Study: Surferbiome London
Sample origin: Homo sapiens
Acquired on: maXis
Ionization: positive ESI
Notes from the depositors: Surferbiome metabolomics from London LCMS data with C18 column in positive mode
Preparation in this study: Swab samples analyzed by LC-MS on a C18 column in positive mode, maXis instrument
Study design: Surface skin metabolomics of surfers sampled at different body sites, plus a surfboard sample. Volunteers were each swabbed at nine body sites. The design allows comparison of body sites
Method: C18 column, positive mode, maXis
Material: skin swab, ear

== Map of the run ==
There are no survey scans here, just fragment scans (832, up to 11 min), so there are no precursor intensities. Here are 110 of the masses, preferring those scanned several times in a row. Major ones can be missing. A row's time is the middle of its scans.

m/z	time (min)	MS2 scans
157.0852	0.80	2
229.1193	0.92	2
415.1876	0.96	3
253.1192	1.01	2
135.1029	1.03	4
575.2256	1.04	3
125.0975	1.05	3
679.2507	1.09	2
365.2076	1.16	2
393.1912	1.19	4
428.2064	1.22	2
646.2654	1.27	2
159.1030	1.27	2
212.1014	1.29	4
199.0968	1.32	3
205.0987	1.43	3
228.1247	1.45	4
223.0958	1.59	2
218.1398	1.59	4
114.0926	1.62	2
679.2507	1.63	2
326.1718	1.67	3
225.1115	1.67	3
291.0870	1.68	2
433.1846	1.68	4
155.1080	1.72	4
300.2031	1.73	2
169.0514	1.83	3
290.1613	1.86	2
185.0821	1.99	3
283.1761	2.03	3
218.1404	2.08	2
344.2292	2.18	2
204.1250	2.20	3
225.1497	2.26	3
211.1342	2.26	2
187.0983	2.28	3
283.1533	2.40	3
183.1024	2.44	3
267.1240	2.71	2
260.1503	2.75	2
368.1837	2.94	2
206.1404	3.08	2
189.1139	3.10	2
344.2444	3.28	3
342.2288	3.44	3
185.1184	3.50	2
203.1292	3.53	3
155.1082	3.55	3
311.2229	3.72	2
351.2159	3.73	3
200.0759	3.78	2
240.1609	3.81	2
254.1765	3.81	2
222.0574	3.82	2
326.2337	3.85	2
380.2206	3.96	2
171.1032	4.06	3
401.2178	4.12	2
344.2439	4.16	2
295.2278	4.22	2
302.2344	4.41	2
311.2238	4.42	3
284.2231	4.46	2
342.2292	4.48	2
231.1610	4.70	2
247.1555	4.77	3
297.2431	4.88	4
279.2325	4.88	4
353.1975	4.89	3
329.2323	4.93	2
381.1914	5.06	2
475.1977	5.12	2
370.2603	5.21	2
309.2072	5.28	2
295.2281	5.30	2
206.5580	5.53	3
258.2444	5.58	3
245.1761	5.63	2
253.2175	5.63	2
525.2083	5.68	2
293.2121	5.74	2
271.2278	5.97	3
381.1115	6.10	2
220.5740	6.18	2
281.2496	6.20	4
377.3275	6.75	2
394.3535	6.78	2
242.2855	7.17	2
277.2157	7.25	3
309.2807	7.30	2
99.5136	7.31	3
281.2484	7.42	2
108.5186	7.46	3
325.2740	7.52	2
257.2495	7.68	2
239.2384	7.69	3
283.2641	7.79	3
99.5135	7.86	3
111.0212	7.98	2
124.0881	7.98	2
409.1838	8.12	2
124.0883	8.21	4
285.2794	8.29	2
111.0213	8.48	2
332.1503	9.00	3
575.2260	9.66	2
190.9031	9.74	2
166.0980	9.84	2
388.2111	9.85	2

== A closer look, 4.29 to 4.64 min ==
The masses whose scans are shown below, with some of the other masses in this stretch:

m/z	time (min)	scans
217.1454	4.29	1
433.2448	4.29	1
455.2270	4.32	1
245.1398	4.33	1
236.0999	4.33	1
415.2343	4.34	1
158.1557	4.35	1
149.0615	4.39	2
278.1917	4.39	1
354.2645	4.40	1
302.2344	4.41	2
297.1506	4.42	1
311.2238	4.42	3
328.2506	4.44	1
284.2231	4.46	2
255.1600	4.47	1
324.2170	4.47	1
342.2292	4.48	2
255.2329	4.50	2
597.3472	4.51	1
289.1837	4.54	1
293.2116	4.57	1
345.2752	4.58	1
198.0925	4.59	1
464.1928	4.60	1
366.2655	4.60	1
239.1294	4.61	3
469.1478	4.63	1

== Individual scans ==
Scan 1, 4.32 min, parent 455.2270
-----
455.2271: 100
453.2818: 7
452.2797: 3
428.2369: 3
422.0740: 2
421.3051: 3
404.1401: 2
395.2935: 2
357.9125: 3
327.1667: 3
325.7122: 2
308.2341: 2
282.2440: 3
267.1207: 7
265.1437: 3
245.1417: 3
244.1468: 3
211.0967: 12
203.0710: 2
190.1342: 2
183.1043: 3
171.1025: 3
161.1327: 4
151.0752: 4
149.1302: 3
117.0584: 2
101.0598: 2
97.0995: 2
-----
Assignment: Fragments with one fitting formula: 161.1327 C12H17+, 101.0598 C5H9O2+. No confident formula. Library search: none.

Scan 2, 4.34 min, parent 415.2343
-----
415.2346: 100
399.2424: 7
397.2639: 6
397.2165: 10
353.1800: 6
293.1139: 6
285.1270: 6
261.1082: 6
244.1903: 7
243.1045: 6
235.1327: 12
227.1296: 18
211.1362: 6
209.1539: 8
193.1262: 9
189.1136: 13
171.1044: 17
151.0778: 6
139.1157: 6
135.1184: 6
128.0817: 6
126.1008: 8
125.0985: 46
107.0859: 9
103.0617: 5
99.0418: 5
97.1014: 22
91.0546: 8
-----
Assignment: Fragments with one fitting formula: 107.0859 C8H11+, 97.1014 C7H13+, 91.0546 C7H7+. No confident formula. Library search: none.

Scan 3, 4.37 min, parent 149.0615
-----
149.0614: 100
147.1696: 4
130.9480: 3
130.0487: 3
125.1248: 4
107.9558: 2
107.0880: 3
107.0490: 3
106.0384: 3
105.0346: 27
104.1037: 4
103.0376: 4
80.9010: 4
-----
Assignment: Fragments with one fitting formula: 107.0490 C7H7O+. No confident formula. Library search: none.

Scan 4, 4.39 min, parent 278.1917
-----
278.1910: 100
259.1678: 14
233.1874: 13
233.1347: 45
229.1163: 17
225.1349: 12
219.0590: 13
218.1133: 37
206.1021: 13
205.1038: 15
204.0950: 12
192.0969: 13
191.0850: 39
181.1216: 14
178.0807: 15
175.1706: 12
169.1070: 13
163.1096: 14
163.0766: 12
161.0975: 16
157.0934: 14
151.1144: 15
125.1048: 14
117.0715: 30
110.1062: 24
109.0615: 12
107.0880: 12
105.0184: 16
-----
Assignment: Ion formula C20H24N+; adduct and structure open. This scan alone may not settle the call. Much of the strong signal is not assigned to this ion.

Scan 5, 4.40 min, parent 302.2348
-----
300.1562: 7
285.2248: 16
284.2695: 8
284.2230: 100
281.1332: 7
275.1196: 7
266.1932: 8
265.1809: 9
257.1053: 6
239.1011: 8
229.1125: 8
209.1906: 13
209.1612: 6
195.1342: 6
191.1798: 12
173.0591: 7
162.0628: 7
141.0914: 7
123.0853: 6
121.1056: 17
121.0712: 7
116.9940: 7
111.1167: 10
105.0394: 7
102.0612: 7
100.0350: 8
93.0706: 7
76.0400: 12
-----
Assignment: Ion formula probably C16H32NO4+. This scan alone may not settle the call.

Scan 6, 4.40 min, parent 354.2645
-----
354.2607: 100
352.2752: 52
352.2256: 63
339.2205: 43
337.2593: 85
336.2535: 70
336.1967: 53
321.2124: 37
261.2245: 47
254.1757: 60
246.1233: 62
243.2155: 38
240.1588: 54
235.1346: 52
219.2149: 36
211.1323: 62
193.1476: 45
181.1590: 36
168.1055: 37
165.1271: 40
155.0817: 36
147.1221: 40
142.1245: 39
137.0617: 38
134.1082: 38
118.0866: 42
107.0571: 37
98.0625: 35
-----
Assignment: Ion formula C20H36NO4+; adduct and structure open. Much of the strong signal is not assigned to this ion.

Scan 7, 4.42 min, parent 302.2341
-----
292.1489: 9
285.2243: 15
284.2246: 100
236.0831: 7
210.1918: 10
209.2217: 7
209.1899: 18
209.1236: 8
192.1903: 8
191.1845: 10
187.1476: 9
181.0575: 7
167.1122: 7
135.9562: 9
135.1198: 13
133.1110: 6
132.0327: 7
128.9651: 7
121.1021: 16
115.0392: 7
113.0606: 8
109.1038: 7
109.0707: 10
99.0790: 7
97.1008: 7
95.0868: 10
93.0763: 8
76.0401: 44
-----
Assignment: Ion formula probably C16H32NO4+.

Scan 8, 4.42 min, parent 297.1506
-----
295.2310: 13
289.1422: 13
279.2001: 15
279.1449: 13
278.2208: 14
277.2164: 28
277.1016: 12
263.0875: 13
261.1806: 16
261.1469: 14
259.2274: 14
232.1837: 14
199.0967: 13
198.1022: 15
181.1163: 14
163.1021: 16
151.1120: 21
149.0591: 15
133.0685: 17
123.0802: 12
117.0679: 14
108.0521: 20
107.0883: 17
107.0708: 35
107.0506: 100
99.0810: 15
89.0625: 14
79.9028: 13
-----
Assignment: Ion formula probably C19H21O3+. This scan alone may not settle the call. Much of the strong signal is not assigned to this ion.

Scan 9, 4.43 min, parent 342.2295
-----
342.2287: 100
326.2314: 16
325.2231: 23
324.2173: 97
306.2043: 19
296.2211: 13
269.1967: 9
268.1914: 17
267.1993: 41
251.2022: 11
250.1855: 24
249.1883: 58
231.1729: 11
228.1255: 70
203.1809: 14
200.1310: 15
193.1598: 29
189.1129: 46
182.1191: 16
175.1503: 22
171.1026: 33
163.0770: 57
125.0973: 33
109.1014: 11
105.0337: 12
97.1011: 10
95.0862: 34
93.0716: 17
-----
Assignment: Mass differences fit H2O to 324.2173, CH2O2 to 296.2211. Fragments with one fitting formula: 109.1014 C8H13+, 97.1011 C7H13+. No confident formula. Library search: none.

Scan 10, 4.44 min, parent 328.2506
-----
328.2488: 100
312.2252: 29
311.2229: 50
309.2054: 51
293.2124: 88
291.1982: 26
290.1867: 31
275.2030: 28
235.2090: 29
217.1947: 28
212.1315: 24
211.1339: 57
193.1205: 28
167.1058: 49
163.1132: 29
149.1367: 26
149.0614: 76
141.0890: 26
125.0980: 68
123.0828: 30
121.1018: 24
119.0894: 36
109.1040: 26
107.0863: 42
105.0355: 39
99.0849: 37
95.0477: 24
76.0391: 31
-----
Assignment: Mass differences fit NH3 to 311.2229, H2O + NH3 to 293.2124. Fragments with one fitting formula: 76.0391 C2H6NO2+. No confident formula. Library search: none.

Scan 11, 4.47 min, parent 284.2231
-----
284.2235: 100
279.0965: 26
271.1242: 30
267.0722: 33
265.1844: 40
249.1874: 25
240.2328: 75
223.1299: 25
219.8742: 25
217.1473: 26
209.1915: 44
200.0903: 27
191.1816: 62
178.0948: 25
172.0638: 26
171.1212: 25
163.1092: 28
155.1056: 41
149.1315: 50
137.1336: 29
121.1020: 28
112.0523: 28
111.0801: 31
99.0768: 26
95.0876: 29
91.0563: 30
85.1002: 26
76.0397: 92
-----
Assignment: Mass differences fit CO2 to 240.2328. Fragments with one fitting formula: 76.0397 C2H6NO2+. No confident formula. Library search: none.

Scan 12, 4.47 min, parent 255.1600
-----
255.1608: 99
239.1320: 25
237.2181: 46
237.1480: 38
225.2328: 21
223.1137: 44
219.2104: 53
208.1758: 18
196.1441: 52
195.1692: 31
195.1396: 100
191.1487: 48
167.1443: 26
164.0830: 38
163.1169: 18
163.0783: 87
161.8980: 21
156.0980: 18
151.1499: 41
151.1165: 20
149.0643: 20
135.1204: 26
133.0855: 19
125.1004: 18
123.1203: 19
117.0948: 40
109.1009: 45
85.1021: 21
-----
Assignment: Mass differences fit H2O to 237.1480, C6H10O4 to 109.1009. Fragments with one fitting formula: 109.1009 C8H13+. No confident formula. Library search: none.

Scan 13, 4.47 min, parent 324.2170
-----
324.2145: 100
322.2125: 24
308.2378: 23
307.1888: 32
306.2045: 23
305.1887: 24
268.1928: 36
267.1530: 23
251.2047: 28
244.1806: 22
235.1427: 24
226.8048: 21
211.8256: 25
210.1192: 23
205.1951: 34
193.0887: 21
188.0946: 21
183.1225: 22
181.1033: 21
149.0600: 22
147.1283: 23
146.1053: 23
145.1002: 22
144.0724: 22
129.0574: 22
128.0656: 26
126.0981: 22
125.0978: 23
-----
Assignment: Ion formula probably C18H30NO4+. Much of the strong signal is not assigned to this ion.

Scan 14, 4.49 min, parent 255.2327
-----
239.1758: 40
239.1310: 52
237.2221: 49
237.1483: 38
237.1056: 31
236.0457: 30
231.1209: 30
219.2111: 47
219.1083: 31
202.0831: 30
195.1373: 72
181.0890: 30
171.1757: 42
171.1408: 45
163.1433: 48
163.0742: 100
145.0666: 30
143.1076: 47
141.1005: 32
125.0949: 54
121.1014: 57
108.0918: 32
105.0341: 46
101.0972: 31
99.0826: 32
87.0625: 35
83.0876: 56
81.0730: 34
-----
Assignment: Ion formula probably C16H31O2+. Much of the strong signal is not assigned to this ion.

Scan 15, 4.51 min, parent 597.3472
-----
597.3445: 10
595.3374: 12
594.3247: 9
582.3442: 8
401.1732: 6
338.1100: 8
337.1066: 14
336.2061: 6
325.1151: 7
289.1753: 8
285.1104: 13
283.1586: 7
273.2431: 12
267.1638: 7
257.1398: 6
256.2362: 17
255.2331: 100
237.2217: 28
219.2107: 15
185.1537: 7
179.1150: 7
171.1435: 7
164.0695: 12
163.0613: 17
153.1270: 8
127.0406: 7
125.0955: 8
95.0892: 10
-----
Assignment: Ion formula probably C28H53O13+.

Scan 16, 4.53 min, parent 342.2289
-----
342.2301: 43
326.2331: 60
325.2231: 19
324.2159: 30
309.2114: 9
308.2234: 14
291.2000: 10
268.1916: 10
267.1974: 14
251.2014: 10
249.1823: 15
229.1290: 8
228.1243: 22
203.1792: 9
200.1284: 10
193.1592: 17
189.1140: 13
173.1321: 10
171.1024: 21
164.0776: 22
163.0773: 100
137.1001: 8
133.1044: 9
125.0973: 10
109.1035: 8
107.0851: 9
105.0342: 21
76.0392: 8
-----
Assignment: Ion formula probably C18H32NO5+. This scan alone may not settle the call.

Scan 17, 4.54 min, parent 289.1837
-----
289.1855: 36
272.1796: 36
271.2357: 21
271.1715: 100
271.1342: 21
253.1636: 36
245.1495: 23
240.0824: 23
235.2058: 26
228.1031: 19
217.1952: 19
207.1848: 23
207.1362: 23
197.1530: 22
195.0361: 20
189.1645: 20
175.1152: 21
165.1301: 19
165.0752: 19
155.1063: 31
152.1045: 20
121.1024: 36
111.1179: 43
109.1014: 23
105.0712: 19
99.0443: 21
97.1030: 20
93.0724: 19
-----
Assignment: Mass differences fit H2O to 271.1715. Fragments with one fitting formula: 155.1063 C9H15O2+, 109.1014 C8H13+, 99.0443 C5H7O2+. No confident formula. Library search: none.

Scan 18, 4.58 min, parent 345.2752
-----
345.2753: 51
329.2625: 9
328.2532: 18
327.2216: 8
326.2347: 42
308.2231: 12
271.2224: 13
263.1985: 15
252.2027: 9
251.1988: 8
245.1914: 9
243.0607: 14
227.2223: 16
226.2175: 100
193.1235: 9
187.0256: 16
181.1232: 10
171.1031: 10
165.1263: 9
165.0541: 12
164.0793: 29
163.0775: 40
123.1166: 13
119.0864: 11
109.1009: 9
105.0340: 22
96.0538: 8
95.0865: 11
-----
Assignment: Ion formula probably C18H37N2O4+.

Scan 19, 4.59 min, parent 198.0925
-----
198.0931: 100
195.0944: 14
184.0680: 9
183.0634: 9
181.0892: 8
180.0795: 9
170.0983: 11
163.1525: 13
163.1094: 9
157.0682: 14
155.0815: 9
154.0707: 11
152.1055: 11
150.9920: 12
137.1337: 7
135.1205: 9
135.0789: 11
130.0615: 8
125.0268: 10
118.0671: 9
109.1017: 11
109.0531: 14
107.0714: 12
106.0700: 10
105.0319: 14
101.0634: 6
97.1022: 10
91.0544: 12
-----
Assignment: Fragments with one fitting formula: 91.0544 C7H7+. No confident formula. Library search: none.

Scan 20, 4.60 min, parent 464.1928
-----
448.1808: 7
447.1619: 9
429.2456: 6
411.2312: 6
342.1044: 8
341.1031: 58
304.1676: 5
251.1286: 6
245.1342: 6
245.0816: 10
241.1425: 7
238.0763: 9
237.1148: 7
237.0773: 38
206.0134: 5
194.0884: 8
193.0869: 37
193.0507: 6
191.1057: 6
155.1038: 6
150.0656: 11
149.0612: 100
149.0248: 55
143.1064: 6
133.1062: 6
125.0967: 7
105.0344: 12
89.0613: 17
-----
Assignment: Ion formula probably C23H30NO9+. This scan alone may not settle the call.

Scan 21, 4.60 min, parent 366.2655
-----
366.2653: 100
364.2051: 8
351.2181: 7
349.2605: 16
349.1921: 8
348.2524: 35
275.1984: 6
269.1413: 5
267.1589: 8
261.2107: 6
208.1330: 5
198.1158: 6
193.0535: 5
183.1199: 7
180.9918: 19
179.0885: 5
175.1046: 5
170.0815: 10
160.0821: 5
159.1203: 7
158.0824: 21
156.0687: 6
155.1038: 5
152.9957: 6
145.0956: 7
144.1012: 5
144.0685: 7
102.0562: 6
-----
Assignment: Mass differences fit H2O to 348.2524. Fragments with one fitting formula: 170.0815 C8H12NO3+, 145.0956 C6H13N2O2+. No confident formula. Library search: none.

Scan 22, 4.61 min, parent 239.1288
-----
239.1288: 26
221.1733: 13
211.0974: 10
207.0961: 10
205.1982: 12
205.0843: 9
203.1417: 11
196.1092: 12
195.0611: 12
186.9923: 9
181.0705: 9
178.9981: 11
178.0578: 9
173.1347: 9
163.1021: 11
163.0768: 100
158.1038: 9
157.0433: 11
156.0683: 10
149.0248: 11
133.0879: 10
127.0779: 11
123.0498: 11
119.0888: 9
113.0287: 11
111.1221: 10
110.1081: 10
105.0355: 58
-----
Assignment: Ion formula C13H19O4+; adduct and structure open. This scan alone may not settle the call. Much of the strong signal is not assigned to this ion.

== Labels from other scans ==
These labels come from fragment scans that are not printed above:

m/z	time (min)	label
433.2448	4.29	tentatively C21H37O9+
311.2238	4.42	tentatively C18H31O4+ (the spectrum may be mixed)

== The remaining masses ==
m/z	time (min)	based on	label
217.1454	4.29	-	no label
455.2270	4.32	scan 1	no label
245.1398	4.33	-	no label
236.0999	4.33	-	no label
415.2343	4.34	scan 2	no label
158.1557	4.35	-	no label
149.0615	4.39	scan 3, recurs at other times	no label (perhaps background, or a peak's tail)
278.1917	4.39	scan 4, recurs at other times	probably C20H24N+ (the spectrum may be mixed) (perhaps background, or a peak's tail)
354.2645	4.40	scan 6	probably C20H36NO4+ (the spectrum may be mixed)
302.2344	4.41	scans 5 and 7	tentatively C16H32NO4+
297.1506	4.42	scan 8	tentatively C19H21O3+ (the spectrum may be mixed)
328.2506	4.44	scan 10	no label
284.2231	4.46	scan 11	no label
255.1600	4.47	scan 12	no label
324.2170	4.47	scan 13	tentatively C18H30NO4+ (the spectrum may be mixed)
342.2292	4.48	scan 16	tentatively C18H32NO5+
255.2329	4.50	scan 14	tentatively C16H31O2+ (the spectrum may be mixed)
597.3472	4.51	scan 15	tentatively C28H53O13+
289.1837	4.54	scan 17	no label
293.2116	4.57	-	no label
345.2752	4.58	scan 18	tentatively C18H37N2O4+
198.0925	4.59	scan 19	no label
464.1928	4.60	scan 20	tentatively C23H30NO9+
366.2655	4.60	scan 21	no label
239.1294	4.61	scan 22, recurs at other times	probably C13H19O4+ (the spectrum may be mixed) (perhaps background, or a peak's tail)
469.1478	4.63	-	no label